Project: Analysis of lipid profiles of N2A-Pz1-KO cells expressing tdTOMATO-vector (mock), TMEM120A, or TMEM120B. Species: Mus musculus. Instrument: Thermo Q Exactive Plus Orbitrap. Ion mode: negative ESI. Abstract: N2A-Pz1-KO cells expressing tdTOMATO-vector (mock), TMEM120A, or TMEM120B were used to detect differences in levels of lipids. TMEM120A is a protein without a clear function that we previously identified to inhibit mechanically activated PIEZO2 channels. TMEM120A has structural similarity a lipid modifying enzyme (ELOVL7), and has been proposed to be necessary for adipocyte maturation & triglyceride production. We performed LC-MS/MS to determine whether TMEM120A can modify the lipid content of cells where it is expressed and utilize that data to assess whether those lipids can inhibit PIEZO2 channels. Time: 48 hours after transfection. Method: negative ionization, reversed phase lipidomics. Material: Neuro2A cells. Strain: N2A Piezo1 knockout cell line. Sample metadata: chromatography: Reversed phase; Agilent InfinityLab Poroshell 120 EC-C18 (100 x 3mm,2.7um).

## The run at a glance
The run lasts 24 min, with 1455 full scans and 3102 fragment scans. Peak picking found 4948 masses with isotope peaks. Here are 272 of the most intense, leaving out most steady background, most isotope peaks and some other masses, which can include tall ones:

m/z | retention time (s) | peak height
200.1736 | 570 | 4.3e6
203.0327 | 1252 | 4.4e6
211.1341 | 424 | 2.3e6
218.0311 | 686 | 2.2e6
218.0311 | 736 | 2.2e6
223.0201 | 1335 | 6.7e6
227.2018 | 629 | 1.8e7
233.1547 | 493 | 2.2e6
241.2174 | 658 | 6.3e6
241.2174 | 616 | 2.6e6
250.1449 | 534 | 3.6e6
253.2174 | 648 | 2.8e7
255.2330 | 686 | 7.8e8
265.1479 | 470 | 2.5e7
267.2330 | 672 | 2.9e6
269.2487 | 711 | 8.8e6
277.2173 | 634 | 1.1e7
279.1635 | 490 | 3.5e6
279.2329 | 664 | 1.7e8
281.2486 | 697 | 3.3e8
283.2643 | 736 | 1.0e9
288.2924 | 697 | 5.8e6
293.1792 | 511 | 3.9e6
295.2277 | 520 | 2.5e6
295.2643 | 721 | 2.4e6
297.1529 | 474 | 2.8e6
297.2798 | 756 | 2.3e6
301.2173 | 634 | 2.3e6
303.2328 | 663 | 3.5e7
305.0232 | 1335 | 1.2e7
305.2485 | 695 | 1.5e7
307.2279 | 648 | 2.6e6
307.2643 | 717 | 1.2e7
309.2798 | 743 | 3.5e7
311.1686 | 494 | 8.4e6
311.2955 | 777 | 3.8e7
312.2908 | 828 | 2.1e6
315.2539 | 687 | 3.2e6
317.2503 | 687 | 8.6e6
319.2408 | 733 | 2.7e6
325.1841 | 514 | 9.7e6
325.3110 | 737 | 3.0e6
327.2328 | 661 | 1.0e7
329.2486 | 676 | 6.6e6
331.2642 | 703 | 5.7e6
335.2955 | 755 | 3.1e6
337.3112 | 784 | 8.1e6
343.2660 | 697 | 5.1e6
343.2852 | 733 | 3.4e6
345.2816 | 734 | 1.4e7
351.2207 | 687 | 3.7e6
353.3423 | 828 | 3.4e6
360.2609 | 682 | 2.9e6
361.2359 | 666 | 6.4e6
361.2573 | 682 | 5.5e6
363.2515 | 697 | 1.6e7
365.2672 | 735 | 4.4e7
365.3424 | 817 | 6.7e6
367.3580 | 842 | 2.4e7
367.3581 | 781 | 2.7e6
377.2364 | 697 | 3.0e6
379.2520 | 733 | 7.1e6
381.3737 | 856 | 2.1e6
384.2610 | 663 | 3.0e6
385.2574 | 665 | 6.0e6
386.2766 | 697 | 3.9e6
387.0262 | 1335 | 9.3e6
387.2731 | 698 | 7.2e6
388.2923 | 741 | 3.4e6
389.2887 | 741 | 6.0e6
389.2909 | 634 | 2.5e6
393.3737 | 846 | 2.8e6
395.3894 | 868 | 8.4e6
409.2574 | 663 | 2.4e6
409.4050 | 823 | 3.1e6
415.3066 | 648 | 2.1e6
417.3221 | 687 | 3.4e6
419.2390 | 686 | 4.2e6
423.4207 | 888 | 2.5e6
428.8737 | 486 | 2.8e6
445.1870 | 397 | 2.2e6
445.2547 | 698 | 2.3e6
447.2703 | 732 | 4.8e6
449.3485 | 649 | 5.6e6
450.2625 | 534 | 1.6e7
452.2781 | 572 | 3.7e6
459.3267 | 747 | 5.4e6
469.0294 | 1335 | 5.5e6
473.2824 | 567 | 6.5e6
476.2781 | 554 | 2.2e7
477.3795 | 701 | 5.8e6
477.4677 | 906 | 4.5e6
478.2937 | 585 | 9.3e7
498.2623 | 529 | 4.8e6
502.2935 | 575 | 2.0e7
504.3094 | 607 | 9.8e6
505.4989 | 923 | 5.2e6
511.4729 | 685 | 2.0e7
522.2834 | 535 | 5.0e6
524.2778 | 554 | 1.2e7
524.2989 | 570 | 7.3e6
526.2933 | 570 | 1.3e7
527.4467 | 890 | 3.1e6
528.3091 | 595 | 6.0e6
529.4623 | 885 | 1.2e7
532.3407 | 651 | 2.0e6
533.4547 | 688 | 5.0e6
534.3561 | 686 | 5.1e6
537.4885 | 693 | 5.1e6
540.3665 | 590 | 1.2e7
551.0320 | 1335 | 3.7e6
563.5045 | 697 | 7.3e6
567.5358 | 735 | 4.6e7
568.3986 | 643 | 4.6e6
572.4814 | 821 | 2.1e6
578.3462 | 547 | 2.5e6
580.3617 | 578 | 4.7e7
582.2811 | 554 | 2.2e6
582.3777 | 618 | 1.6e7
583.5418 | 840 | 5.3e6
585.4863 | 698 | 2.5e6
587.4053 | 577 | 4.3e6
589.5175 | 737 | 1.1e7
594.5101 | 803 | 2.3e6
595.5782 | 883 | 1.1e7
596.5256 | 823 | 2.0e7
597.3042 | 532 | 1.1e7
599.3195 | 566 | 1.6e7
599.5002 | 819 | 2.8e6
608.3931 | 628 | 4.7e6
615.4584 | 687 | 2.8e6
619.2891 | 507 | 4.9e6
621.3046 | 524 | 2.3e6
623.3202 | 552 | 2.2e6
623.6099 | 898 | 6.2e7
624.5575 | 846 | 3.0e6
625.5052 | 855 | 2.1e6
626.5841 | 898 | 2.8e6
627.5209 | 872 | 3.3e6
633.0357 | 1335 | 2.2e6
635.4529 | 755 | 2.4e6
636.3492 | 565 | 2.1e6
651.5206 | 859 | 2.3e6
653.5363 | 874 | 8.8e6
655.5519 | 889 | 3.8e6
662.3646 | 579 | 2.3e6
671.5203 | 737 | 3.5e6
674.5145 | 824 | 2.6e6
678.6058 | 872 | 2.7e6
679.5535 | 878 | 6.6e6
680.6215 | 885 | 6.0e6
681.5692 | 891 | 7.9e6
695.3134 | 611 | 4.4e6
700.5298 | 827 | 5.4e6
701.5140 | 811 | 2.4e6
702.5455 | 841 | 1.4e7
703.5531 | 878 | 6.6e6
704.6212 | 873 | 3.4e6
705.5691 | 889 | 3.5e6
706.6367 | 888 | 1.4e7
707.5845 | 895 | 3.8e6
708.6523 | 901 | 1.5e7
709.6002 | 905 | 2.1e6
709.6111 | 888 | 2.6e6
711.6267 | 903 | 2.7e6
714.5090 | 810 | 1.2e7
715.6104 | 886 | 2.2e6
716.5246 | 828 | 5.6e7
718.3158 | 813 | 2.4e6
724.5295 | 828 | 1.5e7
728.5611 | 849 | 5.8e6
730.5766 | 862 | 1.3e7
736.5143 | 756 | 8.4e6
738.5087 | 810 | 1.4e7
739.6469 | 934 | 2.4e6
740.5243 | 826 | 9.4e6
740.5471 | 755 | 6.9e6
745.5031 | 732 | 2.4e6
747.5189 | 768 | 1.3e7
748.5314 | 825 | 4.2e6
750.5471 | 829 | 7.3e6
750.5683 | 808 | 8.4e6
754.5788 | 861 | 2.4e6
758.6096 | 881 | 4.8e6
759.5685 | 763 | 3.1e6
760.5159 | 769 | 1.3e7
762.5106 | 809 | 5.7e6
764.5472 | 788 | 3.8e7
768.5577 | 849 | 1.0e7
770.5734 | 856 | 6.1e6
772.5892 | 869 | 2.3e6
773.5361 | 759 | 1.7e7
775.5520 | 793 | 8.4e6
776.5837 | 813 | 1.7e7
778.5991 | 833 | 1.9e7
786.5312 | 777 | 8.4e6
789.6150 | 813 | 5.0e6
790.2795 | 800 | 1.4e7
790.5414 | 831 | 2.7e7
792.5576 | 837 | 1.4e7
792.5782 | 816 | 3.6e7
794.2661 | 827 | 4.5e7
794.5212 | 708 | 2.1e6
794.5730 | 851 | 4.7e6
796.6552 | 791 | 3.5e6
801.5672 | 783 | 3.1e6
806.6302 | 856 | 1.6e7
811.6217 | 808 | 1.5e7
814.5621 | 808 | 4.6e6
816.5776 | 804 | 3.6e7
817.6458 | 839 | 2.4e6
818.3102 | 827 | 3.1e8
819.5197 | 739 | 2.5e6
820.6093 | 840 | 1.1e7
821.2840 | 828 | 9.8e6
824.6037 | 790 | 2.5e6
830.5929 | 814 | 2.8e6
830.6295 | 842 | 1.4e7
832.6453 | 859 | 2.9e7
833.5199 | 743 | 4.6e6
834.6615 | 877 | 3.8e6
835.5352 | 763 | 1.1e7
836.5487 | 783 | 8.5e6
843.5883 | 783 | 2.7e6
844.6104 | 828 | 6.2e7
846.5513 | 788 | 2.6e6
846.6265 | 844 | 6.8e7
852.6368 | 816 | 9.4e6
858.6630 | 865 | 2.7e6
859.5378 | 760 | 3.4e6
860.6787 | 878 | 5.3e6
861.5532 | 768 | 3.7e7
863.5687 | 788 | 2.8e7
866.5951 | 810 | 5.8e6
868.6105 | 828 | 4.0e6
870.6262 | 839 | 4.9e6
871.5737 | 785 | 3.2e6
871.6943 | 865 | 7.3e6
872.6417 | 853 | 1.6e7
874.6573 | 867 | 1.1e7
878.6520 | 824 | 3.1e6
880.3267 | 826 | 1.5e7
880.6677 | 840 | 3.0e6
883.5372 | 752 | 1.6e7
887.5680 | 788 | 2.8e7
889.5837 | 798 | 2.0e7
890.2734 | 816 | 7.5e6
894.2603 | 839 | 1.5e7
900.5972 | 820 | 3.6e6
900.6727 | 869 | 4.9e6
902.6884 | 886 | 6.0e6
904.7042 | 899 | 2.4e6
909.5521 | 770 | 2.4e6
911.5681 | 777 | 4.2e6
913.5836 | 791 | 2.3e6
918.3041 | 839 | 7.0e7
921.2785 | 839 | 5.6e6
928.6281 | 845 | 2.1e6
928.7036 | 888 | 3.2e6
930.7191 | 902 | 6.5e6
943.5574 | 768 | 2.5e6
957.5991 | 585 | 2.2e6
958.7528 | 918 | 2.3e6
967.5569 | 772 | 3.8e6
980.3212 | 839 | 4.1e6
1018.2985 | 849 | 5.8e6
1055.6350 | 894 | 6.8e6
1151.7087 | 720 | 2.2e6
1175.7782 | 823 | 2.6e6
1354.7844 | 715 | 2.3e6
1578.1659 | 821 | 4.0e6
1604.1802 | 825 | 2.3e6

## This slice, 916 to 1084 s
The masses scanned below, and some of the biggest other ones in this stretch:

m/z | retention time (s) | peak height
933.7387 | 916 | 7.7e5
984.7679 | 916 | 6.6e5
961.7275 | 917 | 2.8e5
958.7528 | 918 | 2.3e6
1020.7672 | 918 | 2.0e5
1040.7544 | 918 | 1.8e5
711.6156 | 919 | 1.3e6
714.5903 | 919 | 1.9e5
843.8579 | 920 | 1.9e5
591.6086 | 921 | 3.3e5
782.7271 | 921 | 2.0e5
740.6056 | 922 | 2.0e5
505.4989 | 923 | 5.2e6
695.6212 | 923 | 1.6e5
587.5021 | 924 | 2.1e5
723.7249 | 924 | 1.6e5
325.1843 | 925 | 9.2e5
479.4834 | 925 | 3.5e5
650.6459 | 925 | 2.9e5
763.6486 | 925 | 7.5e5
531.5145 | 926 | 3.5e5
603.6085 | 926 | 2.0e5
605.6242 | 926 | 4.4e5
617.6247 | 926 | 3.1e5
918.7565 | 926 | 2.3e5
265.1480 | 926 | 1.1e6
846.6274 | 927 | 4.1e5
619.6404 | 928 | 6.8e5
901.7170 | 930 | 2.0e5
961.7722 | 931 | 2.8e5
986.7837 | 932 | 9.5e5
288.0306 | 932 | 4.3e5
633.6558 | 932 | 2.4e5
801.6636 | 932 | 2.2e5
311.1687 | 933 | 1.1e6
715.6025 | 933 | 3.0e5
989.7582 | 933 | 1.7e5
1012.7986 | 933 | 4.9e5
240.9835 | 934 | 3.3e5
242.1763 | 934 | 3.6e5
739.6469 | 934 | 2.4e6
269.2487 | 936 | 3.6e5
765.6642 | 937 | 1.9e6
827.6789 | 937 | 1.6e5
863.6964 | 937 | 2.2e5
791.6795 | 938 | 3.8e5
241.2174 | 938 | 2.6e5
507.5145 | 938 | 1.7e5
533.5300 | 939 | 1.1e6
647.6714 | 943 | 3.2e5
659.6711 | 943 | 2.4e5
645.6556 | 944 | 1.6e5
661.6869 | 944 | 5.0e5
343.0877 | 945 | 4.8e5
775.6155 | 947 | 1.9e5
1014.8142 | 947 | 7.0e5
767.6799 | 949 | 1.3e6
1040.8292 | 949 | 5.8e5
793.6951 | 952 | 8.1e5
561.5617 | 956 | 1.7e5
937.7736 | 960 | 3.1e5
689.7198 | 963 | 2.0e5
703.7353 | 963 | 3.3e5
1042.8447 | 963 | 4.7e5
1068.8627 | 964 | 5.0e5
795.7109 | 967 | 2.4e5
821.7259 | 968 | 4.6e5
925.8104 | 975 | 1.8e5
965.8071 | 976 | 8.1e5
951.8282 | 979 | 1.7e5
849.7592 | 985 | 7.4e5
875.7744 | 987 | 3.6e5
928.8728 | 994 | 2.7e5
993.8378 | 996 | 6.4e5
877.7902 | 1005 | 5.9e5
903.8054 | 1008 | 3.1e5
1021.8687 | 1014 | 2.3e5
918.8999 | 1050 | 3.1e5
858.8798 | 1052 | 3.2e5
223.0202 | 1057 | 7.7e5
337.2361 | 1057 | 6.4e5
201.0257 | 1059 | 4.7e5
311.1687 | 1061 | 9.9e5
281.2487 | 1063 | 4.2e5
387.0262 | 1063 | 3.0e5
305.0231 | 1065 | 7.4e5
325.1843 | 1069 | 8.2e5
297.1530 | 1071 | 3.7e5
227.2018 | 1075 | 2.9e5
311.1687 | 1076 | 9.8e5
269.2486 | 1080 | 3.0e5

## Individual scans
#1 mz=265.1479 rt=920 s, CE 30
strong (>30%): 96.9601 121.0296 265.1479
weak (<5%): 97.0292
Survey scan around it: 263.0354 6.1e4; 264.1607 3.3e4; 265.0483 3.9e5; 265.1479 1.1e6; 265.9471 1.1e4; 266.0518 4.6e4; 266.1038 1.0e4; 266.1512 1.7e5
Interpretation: Composition C12H25O4S-; not identified further.

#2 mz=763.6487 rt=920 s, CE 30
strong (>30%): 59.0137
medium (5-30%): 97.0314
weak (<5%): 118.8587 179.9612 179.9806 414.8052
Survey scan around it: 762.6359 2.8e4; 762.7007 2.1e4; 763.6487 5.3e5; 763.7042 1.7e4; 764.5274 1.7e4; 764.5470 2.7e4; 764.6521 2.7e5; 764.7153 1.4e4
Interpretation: Ion formula probably C47H87O7-.
Annotated peaks:
  59.0137 = C2H3O2-

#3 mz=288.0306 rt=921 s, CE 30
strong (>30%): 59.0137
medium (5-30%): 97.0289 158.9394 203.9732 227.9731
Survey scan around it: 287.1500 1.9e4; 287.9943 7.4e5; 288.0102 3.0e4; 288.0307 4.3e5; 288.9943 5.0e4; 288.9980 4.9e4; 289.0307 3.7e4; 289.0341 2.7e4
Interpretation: Tentative formulas, best first: C9H10N3O6S- 0.87; C7H15NO7PS- 0.10. The first would be C9H11N3O6S as [M-H]-. Under C9H10N3O6S-: fragment formulas: 97.0289 C5H5O2-, 59.0137 C2H3O2-. The spectrum may be mixed.

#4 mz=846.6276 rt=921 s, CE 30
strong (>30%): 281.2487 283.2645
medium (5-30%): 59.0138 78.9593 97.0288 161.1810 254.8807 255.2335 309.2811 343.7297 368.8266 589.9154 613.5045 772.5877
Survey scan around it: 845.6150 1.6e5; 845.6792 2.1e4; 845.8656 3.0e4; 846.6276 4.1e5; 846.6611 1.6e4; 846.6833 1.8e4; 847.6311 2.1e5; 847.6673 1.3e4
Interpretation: [M+CH3COO]- of PC 18:0_18:1, C44H86NO8P (rule-based lipid annotation).
Annotated peaks:
  772.5877 = C43H83NO8P- loss of C3H6O2
  613.5045 = C36H69O7-
  309.2811 = C20H37O2-
  283.2645 = C18H35O2-
  281.2487 = C18H33O2-
  255.2335 = C16H31O2-
  97.0288 = C5H5O2-
  78.9593 = O3P-
  59.0138 = C2H3O2-

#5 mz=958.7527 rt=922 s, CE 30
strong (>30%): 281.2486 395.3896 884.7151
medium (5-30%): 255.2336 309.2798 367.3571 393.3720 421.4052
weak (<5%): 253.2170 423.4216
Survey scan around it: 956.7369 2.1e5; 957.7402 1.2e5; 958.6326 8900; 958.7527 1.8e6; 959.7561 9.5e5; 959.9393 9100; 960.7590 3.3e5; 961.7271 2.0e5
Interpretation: [M+CH3COO]- of PC 18:1_26:0, C52H102NO8P (rule-based lipid annotation).
Annotated peaks:
  423.4216 = C28H55O2-
  421.4052 = C28H53O2-
  395.3896 = C26H51O2-
  393.3720 = C26H49O2-
  367.3571 = C24H47O2-
  309.2798 = C20H37O2-
  281.2486 = C18H33O2-
  255.2336 = C16H31O2-
  253.2170 = C16H29O2-

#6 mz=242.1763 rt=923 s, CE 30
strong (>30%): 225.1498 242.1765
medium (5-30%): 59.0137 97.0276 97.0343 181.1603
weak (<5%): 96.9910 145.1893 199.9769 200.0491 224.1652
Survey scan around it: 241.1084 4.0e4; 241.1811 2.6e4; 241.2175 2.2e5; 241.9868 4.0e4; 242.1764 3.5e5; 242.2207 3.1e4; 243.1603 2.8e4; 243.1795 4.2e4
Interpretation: C13H24NO3-; most likely C13H25NO3 as [M-H]-. No structure assigned. (p = 0.96). Likely class: Fatty Acyls.
Chance of each structure for C13H25NO3 [M-H]-:
  13-amino-13-oxotridecanoic acid, NC(=O)CCCCCCCCCCCC(=O)O (in silico), p=17%
  none of these, p=83%
Annotated peaks:
  242.1765 = C13H24NO3- precursor
  225.1498 = C13H21O3- loss of NH3
  224.1652 = C13H22NO2- loss of H2O
  181.1603 = C12H21O- loss of CH3NO2
  59.0137 = C2H3O2-

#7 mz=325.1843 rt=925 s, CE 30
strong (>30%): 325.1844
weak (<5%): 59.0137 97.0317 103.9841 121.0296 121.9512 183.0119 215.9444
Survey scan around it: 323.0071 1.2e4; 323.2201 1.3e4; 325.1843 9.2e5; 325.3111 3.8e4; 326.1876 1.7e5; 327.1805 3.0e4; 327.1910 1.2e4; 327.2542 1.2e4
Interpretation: C18H29O3S-; most likely C18H30O3S as [M-H]-. No structure assigned. (p = 0.92). Likely class: Benzene and substituted derivatives. A better scan would help confirm this.
Chance of each structure for C18H30O3S [M-H]-:
  4-dodecan-3-ylbenzenesulfonic acid, CCCCCCCCCC(CC)c1ccc(S(=O)(=O)O)cc1, p=7%
  Dodecylbenzenesulfonic acid, CCCCCCCCCCCCc1ccc(S(=O)(=O)O)cc1, p=6%
  4-dodecan-2-ylbenzenesulfonic acid, CCCCCCCCCCC(C)c1ccc(S(=O)(=O)O)cc1, p=5%
  none of these, p=82%
Annotated peaks:
  325.1844 = C18H29O3S- precursor
  183.0119 = C8H7O3S-
  121.0296 = C7H5O2-
  59.0137 = C2H3O2-

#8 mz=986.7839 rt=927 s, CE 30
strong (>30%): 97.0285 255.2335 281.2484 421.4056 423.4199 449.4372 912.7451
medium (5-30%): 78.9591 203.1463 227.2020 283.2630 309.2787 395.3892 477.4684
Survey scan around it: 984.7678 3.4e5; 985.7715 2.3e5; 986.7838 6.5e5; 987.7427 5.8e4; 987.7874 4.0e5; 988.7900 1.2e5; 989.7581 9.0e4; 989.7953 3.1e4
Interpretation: PC 20:1_26:0, C54H106NO8P, [M+CH3COO]-; phosphatidylcholine by its class-specific fragments. Double-bond positions are not determined.
Annotated peaks:
  477.4684 = C32H61O2-
  449.4372 = C30H57O2-
  423.4199 = C28H55O2-
  421.4056 = C28H53O2-
  395.3892 = C26H51O2-
  309.2787 = C20H37O2-
  283.2630 = C18H35O2-
  281.2484 = C18H33O2-
  255.2335 = C16H31O2-
  227.2020 = C14H27O2-
  97.0285 = C5H5O2-
  78.9591 = O3P-

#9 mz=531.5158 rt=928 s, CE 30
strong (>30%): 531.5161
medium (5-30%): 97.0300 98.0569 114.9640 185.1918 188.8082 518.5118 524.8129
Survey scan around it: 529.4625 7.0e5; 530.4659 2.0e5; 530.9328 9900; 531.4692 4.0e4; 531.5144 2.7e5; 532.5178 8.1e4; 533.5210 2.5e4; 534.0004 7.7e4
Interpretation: Ion formula probably C36H67O2-.

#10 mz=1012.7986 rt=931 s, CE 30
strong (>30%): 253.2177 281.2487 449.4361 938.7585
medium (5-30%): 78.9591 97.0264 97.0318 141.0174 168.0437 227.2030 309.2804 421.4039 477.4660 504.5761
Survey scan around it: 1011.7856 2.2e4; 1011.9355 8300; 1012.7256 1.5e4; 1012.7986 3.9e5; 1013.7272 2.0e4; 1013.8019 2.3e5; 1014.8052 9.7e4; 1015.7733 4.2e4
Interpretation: A weak lead: PC 48:2, C56H108NO8P, [M+CH3COO]-. (p = 0.93).
Annotated peaks:
  938.7585 = C55H105NO8P- loss of C3H6O2
  477.4660 = C32H61O2-
  449.4361 = C30H57O2-
  421.4039 = C28H53O2-
  309.2804 = C20H37O2-
  281.2487 = C18H33O2-
  253.2177 = C16H29O2-
  227.2030 = C14H27O2-
  168.0437 = C4H11NO4P-
  78.9591 = O3P-

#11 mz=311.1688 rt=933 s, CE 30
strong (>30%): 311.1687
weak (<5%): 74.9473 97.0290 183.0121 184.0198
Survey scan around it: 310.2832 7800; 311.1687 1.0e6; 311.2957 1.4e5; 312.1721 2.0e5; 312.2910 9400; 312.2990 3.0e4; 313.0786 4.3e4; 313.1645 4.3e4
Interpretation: [M-H]- of C17H28O3S; a weak lead is 4-undecan-3-ylbenzenesulfonic acid, CCCCCCCCC(CC)c1ccc(S(=O)(=O)O)cc1 or something close to it. (p = 0.51). Likely class: Benzene and substituted derivatives.
Chance of each structure for C17H28O3S [M-H]-:
  4-undecan-3-ylbenzenesulfonic acid, CCCCCCCCC(CC)c1ccc(S(=O)(=O)O)cc1, p=7%
  4-undecan-2-ylbenzenesulfonic acid, CCCCCCCCCC(C)c1ccc(S(=O)(=O)O)cc1, p=6%
  C11-LAS, CCCCCCC(CCCC)c1ccc(S(=O)(=O)O)cc1, p=3%
  none of these, p=84%
Annotated peaks:
  311.1687 = C17H27O3S- precursor
  184.0198 = C8H8O3S-•
  183.0121 = C8H7O3S-
  97.0290 = C5H5O2-

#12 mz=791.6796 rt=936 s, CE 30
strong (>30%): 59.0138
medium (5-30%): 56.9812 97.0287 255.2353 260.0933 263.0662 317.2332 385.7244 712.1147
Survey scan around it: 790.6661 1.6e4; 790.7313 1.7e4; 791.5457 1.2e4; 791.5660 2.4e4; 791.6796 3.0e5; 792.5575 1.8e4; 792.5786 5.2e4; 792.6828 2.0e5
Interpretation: Ion formula probably C49H91O7-.
Annotated peaks:
  317.2332 = C17H33O5-
  97.0287 = C5H5O2-
  59.0138 = C2H3O2-

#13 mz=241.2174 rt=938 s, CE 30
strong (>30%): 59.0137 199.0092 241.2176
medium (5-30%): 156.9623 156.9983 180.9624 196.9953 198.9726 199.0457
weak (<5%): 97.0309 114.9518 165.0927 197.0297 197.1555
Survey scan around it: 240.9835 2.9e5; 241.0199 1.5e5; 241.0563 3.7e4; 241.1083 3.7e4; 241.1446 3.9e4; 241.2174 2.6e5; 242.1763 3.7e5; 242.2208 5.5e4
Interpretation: C15H29O2-; most likely C15H30O2 as [M-H]-. No structure assigned. The spectrum may be mixed.

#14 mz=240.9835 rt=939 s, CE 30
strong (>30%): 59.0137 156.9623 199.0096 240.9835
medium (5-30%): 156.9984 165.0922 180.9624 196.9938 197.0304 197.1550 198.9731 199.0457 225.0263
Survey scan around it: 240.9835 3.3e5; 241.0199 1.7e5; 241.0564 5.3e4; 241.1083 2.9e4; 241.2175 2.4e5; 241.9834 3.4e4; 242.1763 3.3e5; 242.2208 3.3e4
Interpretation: No annotation. The spectrum may be mixed.

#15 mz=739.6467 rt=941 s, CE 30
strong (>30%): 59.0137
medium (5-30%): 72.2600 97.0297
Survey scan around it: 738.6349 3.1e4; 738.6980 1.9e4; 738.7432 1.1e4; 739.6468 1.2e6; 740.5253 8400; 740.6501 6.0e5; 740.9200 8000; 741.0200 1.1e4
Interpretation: Ion formula probably C45H87O7-. (p = 0.52).
Annotated peaks:
  97.0297 = C5H5O2-
  59.0137 = C2H3O2-

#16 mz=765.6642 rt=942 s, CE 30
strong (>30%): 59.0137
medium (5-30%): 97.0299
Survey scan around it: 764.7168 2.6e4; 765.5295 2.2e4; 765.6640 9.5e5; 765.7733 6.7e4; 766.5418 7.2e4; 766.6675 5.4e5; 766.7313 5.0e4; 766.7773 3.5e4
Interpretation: Ion formula probably C47H89O7-.
Annotated peaks:
  97.0299 = C5H5O2-
  59.0137 = C2H3O2-

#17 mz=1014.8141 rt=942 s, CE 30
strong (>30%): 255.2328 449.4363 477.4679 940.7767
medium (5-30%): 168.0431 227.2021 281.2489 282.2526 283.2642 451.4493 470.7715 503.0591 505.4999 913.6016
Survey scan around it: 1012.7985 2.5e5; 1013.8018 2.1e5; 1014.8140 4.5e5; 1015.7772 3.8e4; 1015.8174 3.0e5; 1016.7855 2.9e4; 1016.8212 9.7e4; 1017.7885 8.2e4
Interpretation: Ion formula probably C58H113NO10P-. (p = 0.68).
Annotated peaks:
  505.4999 = C34H65O2-
  477.4679 = C32H61O2-
  451.4493 = C30H59O2-
  449.4363 = C30H57O2-
  283.2642 = C18H35O2-
  281.2489 = C18H33O2-
  255.2328 = C16H31O2-
  227.2021 = C14H27O2-
  168.0431 = C4H11NO4P-

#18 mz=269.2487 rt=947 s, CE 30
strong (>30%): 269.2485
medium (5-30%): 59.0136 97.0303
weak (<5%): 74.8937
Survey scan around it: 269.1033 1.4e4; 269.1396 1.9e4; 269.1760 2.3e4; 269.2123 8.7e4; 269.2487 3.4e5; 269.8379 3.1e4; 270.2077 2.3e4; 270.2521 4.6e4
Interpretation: Ion formula probably C17H33O2-.

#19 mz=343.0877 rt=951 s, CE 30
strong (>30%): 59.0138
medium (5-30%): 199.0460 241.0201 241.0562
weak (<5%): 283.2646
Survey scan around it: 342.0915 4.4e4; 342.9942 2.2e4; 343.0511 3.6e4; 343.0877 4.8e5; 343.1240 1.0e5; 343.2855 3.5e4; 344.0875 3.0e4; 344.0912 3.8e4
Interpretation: Tentative formulas, best first: C11H19O12- 0.62; C12H15N4O8- 0.09. The first would be C11H20O12 as [M-H]-. Under C11H19O12-: peaks explained: 241.0562 C7H13O9-, 241.0201 C6H9O10-, 199.0460 C5H11O8-, 59.0138 C2H3O2-.

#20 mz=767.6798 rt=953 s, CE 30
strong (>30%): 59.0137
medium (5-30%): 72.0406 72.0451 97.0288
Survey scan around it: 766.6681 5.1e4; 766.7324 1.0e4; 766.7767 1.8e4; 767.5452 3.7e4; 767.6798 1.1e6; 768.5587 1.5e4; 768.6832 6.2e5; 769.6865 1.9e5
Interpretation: Low-mass fragments fit 72.0451 C3H6NO-, 59.0137 C2H3O2-.

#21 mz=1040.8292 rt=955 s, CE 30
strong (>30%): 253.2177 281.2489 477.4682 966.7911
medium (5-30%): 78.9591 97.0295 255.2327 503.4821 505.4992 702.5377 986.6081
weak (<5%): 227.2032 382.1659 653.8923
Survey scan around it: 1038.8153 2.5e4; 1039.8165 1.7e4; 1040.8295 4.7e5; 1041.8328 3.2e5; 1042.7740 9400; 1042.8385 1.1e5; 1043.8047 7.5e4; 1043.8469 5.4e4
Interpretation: C60H115NO10P-; most likely C58H112NO8P as [M+CH3COO]-. No structure assigned. (p = 0.92). Likely class: Glycerophospholipids.
Annotated peaks:
  966.7911 = C57H109NO8P- loss of C3H6O2
  505.4992 = C34H65O2-
  503.4821 = C34H63O2-
  477.4682 = C32H61O2-
  281.2489 = C18H33O2-
  255.2327 = C16H31O2-
  253.2177 = C16H29O2-
  227.2032 = C14H27O2-
  97.0295 = C5H5O2-
  78.9591 = O3P-

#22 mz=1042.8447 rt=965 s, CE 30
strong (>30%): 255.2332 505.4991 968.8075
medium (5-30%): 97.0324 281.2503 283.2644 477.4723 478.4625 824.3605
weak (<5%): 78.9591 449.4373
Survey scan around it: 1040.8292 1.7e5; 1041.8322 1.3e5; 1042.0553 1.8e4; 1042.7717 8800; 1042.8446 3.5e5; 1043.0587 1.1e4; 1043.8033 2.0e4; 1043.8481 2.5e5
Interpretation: C60H117NO10P-; most likely C58H114NO8P as [M+CH3COO]-. No structure assigned. (p = 0.91). Likely class: Glycerophospholipids.
Annotated peaks:
  505.4991 = C34H65O2-
  478.4625 = C31H60NO2-
  449.4373 = C30H57O2-
  283.2644 = C18H35O2-
  281.2503 = C18H33O2-
  255.2332 = C16H31O2-
  78.9591 = O3P-

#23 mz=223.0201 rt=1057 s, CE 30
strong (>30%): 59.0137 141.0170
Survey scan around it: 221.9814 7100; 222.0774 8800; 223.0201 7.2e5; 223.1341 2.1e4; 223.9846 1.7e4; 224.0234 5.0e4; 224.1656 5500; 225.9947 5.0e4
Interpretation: Probably not a sample metabolite as such: salt cluster ion, C6H9O6Na2-. (p = 0.97)

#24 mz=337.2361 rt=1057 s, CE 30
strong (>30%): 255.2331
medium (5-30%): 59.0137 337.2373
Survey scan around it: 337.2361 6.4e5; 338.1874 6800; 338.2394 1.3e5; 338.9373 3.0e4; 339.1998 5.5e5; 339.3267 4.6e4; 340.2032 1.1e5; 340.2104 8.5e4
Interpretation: Ion formula probably C18H34NaO4-. This ion alone may not settle the call. (p = 0.84).
Annotated peaks:
  337.2373 = C18H34NaO4- precursor
  255.2331 = C16H31O2- loss of C2H3NaO2
  59.0137 = C2H3O2-

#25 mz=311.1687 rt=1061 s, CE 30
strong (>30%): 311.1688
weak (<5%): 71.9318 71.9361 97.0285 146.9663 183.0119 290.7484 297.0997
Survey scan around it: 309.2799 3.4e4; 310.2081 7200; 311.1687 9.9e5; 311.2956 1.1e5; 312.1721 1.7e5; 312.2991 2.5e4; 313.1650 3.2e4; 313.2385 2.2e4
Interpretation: [M-H]- of C17H28O3S; a weak lead is 4-undecan-3-ylbenzenesulfonic acid, CCCCCCCCC(CC)c1ccc(S(=O)(=O)O)cc1 or something close to it. (p = 0.50). Likely class: Benzene and substituted derivatives. A better scan would help confirm this.
Chance of each structure for C17H28O3S [M-H]-:
  4-undecan-3-ylbenzenesulfonic acid, CCCCCCCCC(CC)c1ccc(S(=O)(=O)O)cc1, p=5%
  4-undecan-2-ylbenzenesulfonic acid, CCCCCCCCCC(C)c1ccc(S(=O)(=O)O)cc1, p=5%
  C11-LAS, CCCCCCC(CCCC)c1ccc(S(=O)(=O)O)cc1, p=3%
  none of these, p=87%
Annotated peaks:
  311.1688 = C17H27O3S- precursor
  183.0119 = C8H7O3S-
  97.0285 = C5H5O2-

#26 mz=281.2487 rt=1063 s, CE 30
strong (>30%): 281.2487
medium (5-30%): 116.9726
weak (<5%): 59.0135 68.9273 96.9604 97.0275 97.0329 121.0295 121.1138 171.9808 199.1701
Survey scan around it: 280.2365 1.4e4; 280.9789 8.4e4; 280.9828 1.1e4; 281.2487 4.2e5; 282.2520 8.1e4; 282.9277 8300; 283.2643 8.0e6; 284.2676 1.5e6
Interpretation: C18H33O2-; most likely C18H34O2 as [M-H]-. No structure assigned.

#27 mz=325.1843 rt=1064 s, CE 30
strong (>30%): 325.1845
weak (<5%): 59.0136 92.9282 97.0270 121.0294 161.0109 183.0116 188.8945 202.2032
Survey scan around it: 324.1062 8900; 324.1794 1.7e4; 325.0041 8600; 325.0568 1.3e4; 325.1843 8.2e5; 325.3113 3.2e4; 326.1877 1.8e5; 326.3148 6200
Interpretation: C18H29O3S-; most likely C18H30O3S as [M-H]-. No structure assigned. (p = 0.95). Likely class: Benzene and substituted derivatives.
Annotated peaks:
  325.1845 = C18H29O3S- precursor
  183.0116 = C8H7O3S-
  121.0294 = C7H5O2-
  59.0136 = C2H3O2-

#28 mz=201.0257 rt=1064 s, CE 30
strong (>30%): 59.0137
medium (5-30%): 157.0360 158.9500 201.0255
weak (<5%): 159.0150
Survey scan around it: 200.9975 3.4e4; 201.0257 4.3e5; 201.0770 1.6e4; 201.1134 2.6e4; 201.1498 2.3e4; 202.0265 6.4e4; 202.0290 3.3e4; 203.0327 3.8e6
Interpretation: Tentative formulas, best first: C5H5N4O5- 0.28.

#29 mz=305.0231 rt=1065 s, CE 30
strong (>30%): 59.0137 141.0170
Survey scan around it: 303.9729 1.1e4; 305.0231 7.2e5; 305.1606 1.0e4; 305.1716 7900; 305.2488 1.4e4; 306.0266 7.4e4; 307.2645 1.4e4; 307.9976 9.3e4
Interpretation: Probably not a sample metabolite as such: salt cluster ion, C8H12O8Na3-. (p = 0.96)

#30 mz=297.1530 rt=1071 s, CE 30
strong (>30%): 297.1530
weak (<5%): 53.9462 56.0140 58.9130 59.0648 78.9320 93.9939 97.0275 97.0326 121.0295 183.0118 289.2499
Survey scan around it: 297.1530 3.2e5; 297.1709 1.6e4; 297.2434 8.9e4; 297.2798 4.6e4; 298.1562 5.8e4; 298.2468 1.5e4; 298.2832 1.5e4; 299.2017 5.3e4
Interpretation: Composition C16H25O3S-; not identified further. A better scan would help confirm this.

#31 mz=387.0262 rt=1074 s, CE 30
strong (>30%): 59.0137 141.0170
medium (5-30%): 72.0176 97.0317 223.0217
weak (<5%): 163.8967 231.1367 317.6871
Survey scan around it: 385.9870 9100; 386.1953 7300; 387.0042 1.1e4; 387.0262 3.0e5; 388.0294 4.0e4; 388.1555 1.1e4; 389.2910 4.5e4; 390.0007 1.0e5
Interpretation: Probably not a sample metabolite as such: salt cluster ion, C10H15O10Na4-. (p = 0.85)

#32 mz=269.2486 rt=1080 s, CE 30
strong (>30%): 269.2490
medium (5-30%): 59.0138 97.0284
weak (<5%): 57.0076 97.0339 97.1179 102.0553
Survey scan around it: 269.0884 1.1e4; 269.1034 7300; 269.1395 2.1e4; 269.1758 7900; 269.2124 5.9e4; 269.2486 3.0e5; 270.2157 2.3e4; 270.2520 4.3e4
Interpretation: Ion formula probably C17H33O2-. A better scan would help confirm this.

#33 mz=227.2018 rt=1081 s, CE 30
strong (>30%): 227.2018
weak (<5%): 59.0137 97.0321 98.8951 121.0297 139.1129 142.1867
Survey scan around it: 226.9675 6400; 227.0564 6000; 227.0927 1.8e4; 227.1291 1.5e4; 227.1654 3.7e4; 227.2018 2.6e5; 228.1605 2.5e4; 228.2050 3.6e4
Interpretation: Composition C14H27O2-; not identified further.

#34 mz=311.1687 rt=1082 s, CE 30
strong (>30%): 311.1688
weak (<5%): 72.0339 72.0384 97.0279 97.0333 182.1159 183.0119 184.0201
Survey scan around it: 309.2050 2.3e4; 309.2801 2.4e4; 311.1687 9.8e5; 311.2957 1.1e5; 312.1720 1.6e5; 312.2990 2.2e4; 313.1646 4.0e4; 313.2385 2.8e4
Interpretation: C17H27O3S-; most likely C17H28O3S as [M-H]-. No structure assigned.

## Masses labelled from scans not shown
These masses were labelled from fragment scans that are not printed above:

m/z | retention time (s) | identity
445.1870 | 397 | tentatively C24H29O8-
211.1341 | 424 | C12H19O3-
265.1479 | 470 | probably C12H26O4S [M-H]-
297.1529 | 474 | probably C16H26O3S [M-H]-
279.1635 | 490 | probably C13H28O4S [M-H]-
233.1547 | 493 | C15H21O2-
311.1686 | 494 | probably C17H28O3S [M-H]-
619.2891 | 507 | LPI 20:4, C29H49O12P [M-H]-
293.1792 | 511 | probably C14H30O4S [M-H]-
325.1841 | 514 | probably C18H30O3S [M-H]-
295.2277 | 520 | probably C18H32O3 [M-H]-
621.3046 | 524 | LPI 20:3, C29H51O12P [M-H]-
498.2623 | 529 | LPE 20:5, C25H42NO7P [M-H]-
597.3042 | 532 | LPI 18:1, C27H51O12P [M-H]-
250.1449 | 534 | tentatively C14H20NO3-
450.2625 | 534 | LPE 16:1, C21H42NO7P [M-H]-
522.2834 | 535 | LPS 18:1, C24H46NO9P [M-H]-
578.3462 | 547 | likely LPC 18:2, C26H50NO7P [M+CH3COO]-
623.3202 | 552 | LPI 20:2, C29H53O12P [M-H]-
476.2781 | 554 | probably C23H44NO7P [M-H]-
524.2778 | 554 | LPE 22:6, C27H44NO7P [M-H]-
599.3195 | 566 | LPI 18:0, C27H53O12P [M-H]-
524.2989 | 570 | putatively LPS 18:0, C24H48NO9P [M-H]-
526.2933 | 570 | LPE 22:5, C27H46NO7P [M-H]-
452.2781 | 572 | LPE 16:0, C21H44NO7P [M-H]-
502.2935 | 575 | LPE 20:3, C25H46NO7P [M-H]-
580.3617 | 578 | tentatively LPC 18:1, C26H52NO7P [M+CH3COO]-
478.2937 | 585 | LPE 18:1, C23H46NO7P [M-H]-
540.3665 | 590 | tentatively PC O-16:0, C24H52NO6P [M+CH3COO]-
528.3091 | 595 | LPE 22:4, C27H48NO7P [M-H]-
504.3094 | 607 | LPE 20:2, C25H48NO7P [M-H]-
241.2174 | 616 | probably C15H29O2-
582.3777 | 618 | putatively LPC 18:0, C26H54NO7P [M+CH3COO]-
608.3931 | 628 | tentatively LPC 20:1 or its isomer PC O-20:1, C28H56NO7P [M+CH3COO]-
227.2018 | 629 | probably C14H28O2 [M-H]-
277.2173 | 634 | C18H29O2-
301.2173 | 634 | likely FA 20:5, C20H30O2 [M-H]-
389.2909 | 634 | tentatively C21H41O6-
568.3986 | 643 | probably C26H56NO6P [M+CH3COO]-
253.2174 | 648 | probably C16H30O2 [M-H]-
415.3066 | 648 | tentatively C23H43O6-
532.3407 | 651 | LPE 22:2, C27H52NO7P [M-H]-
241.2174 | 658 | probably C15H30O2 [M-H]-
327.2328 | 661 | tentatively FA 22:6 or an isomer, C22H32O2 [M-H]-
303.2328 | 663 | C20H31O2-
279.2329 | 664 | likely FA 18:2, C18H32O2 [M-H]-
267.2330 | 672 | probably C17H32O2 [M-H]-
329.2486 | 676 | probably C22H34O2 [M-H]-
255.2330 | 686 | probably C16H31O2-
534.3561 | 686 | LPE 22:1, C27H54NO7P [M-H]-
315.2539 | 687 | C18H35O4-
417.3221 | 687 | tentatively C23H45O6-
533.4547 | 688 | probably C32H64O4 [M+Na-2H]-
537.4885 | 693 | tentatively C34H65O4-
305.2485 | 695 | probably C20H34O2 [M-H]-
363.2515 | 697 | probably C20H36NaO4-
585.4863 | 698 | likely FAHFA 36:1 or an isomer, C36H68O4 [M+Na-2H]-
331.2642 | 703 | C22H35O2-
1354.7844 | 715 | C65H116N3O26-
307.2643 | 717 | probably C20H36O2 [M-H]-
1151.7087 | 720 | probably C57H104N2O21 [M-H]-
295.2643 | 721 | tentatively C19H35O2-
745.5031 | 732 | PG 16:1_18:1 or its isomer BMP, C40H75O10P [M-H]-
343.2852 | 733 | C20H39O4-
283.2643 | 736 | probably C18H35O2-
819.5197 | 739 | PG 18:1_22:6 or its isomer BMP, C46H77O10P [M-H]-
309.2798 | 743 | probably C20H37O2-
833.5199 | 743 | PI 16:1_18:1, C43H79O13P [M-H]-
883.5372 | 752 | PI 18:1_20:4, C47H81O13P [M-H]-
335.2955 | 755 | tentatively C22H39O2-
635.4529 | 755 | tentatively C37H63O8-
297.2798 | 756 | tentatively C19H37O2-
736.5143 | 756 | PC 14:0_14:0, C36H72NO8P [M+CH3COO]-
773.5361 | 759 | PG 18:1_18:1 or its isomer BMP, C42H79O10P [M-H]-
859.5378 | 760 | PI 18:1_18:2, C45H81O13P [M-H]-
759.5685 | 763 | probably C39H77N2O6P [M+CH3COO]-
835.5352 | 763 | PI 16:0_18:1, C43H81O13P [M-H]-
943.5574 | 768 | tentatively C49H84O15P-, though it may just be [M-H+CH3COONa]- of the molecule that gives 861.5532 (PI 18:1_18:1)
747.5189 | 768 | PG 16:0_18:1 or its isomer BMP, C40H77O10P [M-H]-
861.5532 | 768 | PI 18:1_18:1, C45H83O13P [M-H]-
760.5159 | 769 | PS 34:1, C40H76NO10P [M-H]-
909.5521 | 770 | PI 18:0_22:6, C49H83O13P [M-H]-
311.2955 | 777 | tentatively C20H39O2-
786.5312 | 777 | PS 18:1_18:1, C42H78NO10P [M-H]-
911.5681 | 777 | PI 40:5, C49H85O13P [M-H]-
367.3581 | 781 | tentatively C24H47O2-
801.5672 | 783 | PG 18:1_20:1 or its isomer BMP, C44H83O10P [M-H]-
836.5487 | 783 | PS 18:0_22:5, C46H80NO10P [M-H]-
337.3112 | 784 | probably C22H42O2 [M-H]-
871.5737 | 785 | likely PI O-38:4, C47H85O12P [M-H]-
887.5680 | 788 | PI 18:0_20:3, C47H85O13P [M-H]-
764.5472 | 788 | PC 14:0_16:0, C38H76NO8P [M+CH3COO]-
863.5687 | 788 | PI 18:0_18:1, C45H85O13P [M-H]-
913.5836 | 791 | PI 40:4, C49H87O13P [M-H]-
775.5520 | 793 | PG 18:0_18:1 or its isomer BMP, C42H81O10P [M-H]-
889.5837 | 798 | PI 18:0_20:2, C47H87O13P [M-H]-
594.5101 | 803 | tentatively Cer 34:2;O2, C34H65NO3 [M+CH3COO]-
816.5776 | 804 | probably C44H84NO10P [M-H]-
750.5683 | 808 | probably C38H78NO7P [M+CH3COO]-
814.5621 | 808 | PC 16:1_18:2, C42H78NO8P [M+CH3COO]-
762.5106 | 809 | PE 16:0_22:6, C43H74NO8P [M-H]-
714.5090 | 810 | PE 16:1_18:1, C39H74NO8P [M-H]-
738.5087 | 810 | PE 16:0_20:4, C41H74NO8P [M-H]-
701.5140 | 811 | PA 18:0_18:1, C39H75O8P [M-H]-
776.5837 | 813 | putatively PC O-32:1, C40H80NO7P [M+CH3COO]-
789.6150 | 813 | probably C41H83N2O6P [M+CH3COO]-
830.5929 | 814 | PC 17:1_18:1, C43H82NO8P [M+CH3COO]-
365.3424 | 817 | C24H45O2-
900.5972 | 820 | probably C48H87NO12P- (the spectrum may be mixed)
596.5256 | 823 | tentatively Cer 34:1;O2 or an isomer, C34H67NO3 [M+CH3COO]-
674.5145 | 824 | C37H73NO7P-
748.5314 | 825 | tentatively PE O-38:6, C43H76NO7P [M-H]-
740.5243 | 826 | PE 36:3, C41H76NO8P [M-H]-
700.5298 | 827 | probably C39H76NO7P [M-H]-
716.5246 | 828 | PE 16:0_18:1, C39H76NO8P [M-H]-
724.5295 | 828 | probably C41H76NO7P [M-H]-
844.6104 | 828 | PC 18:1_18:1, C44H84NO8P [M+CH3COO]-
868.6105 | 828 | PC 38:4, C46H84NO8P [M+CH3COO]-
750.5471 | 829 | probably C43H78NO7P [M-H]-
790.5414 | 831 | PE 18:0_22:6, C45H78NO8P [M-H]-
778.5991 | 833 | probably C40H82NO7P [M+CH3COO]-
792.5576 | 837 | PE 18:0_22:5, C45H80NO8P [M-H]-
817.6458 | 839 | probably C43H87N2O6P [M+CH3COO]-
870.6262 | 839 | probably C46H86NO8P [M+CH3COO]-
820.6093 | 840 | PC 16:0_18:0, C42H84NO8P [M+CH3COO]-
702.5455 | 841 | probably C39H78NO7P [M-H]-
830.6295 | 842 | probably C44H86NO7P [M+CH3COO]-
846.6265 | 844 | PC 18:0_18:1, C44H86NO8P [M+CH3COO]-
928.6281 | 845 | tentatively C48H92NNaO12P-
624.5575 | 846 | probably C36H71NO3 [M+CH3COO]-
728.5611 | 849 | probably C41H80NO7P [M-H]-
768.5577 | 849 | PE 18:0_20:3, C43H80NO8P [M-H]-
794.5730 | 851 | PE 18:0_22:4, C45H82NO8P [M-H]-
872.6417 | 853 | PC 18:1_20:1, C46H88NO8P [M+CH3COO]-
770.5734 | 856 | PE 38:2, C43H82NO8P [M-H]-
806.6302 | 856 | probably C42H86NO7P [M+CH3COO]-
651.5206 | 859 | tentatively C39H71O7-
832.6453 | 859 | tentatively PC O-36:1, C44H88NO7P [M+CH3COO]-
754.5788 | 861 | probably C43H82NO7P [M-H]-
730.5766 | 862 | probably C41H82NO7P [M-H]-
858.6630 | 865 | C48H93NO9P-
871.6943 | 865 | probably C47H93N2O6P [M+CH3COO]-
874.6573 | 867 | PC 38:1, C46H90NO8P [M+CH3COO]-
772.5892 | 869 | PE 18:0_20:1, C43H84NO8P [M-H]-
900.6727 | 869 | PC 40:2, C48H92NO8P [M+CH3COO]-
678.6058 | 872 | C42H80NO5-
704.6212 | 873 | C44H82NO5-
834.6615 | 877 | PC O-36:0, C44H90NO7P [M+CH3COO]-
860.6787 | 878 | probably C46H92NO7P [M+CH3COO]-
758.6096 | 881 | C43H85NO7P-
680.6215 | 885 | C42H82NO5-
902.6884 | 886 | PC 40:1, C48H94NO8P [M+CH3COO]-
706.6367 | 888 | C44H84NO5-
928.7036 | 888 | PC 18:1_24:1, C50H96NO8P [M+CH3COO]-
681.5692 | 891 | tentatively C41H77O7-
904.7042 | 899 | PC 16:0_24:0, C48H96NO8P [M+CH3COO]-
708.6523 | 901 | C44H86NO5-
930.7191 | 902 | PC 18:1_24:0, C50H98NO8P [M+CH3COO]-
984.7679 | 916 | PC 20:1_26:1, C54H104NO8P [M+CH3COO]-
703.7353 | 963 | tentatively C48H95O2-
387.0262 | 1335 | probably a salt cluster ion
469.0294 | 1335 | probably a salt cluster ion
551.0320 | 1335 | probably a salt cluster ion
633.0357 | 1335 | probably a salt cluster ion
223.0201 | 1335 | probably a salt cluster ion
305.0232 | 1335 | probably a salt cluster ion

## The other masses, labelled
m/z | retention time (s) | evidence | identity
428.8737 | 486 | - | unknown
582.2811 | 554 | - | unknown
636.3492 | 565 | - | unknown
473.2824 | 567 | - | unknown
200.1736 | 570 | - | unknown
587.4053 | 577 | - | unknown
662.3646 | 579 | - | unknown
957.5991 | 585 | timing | probably [2M-H]- of the molecule that gives 478.2937 (LPE 18:1)
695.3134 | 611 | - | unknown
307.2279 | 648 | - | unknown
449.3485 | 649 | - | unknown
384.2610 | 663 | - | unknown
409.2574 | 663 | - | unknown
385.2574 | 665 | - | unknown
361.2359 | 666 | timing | probably [M-H+CH3COONa]- of the molecule that gives 279.2329 (likely FA 18:2)
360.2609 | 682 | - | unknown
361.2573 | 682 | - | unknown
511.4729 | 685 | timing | probably [M-H]- of the molecule that gives 533.4547 (C32H64O4)
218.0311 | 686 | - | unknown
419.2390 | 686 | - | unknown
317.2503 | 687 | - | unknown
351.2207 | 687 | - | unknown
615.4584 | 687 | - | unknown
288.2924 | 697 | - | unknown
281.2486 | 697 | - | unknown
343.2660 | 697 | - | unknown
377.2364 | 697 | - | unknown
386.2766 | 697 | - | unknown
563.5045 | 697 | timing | probably [M-H]- of the molecule that gives 585.4863 (likely FAHFA 36:1 or an isomer)
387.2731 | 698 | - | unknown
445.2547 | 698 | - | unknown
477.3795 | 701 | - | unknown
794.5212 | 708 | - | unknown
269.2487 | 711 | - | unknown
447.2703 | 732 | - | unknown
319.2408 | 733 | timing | probably [M+Cl]- of the molecule that gives 283.2643 (C18H36O2)
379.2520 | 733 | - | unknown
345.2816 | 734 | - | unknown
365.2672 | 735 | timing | probably [M-H+CH3COONa]- of the molecule that gives 283.2643 (C18H36O2)
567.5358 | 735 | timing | probably [2M-H]- of the molecule that gives 283.2643 (C18H36O2)
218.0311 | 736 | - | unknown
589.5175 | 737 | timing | probably [2M+Na-2H]- of the molecule that gives 283.2643 (C18H36O2)
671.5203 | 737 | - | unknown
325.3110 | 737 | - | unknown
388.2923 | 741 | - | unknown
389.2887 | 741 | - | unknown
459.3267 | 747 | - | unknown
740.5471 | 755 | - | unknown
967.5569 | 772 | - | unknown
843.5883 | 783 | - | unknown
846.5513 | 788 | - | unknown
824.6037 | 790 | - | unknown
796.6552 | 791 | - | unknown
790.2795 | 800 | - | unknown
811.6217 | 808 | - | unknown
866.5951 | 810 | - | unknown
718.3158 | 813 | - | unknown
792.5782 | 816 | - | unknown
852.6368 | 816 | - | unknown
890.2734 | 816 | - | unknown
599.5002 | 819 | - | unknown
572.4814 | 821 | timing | probably [M+Cl]- of the molecule that gives 596.5256 (tentatively Cer 34:1;O2 or an isomer)
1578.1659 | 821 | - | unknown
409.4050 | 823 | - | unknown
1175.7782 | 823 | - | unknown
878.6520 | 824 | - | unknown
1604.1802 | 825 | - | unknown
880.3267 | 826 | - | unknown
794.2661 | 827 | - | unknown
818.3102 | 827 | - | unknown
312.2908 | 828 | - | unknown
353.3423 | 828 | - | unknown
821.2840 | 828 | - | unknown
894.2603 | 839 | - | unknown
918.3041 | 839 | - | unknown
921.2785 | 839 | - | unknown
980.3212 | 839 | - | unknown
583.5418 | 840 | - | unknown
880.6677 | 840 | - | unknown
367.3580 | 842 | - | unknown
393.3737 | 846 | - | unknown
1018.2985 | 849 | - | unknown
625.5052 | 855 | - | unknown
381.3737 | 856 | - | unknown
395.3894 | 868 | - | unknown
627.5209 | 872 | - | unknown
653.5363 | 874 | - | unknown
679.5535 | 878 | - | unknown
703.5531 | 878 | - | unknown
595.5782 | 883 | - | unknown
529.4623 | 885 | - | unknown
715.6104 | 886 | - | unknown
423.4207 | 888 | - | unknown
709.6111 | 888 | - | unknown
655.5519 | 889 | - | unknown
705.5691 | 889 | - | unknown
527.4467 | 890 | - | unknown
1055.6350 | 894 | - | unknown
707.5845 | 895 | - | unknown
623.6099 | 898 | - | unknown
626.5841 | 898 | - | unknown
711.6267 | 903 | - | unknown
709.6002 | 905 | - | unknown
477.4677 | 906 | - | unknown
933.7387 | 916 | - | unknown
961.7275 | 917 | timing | probably [M+NO3]- of the molecule that gives 958.7528 (PC 18:1_26:0)
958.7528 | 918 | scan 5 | PC 18:1_26:0, C52H102NO8P [M+CH3COO]-
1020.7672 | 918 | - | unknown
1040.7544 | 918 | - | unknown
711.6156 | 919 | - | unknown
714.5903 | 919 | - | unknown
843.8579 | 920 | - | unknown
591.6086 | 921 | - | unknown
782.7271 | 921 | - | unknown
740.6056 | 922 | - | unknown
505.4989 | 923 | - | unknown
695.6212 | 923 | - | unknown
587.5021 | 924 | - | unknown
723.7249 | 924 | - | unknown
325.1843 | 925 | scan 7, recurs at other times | probably C18H30O3S [M-H]- (perhaps background, or a peak's tail)
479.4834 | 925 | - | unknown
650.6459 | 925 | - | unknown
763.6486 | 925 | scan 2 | tentatively C47H87O7-
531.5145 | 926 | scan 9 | tentatively C36H67O2-
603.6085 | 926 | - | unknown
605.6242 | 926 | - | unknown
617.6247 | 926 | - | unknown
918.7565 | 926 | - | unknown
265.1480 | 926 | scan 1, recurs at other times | probably C12H25O4S- (perhaps background, or a peak's tail)
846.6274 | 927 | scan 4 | PC 18:0_18:1, C44H86NO8P [M+CH3COO]-
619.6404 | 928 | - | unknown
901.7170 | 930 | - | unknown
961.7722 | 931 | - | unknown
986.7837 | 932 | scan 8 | PC 20:1_26:0, C54H106NO8P [M+CH3COO]-
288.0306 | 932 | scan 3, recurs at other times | unknown (perhaps background, or a peak's tail)
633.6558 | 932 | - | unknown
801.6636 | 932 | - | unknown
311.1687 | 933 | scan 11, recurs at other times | tentatively 4-undecan-3-ylbenzenesulfonic acid or an isomer, C17H28O3S [M-H]-, usually a lab contaminant (perhaps background, or a peak's tail)
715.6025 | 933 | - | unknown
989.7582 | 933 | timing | probably [M+NO3]- of the molecule that gives 986.7837 (PC 20:1_26:0)
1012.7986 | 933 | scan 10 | tentatively PC 48:2, C56H108NO8P [M+CH3COO]-
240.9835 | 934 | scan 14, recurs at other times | unknown (perhaps background, or a peak's tail)
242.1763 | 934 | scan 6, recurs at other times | probably C13H25NO3 [M-H]- (perhaps background, or a peak's tail)
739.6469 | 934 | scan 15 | tentatively C45H87O7-
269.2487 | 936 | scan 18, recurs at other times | tentatively C17H33O2- (perhaps background, or a peak's tail)
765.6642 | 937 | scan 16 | tentatively C47H89O7-
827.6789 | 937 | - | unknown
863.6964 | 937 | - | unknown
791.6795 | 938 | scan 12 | tentatively C49H91O7-
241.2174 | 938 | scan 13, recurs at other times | probably C15H30O2 [M-H]- (the spectrum may be mixed) (perhaps background, or a peak's tail)
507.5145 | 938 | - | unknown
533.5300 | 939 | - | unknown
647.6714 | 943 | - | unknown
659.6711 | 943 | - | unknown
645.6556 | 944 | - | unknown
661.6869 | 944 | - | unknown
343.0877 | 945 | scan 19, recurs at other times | unknown (perhaps background, or a peak's tail)
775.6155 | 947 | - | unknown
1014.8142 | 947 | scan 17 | tentatively C58H113NO10P-
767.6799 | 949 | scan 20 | unknown
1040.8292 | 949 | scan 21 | probably C58H112NO8P [M+CH3COO]-
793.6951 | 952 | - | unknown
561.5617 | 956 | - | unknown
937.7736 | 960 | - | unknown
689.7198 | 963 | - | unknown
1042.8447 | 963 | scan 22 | probably C58H114NO8P [M+CH3COO]-
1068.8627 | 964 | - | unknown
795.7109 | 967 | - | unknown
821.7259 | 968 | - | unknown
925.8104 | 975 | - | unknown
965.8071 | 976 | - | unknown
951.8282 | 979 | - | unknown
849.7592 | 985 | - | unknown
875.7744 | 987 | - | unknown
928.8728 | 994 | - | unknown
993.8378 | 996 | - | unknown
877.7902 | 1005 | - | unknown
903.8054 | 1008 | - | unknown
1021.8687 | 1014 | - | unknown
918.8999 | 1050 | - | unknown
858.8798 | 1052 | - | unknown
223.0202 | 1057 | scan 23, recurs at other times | probably a salt cluster ion (perhaps background, or a peak's tail)
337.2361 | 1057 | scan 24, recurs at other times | tentatively C18H34NaO4- (perhaps background, or a peak's tail)
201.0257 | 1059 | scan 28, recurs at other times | unknown (perhaps background, or a peak's tail)
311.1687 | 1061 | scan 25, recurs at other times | tentatively 4-undecan-3-ylbenzenesulfonic acid or an isomer, C17H28O3S [M-H]-, usually a lab contaminant (perhaps background, or a peak's tail)
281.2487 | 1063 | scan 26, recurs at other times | probably C18H34O2 [M-H]- (perhaps background, or a peak's tail)
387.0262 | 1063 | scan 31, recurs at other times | probably a salt cluster ion (perhaps background, or a peak's tail)
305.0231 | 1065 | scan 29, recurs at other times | probably a salt cluster ion (perhaps background, or a peak's tail)
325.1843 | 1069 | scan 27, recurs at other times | probably C18H30O3S [M-H]- (perhaps background, or a peak's tail)
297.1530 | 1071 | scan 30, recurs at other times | probably C16H25O3S- (perhaps background, or a peak's tail)
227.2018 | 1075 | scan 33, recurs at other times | probably C14H27O2- (perhaps background, or a peak's tail)
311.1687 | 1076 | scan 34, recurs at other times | probably C17H28O3S [M-H]- (perhaps background, or a peak's tail)
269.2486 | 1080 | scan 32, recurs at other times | tentatively C17H33O2- (perhaps background, or a peak's tail)
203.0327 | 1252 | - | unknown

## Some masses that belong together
- At 585 s, 2 masses probably come from one molecule, LPE 18:1 (C23H46NO7P): 478.2937 [M-H]- and 957.5991 [2M-H]-.
- At 664 s, 2 masses probably come from one molecule, likely FA 18:2 (C18H32O2): 279.2329 [M-H]- and 361.2359 [M-H+CH3COONa]-.
- At 688 s, 2 masses probably come from one molecule, C32H64O4: 533.4547 [M+Na-2H]- and 511.4729 [M-H]-.
- At 698 s, 2 masses probably come from one molecule, likely FAHFA 36:1 or an isomer (C36H68O4): 585.4863 [M+Na-2H]- and 563.5045 [M-H]-.
- At 736 s, 5 masses probably come from one molecule, C18H36O2: 283.2643 [M-H]-, 319.2408 [M+Cl]-, 365.2672 [M-H+CH3COONa]-, 567.5358 [2M-H]- and 589.5175 [2M+Na-2H]-.
- At 823 s, 2 masses probably come from one molecule, tentatively Cer 34:1;O2 or an isomer (C34H67NO3): 596.5256 [M+CH3COO]- and 572.4814 [M+Cl]-.
- At 918 s, 2 masses probably come from one molecule, PC 18:1_26:0 (C52H102NO8P): 958.7528 [M+CH3COO]- and 961.7275 [M+NO3]-.
- At 932 s, 2 masses probably come from one molecule, PC 20:1_26:0 (C54H106NO8P): 986.7837 [M+CH3COO]- and 989.7582 [M+NO3]-.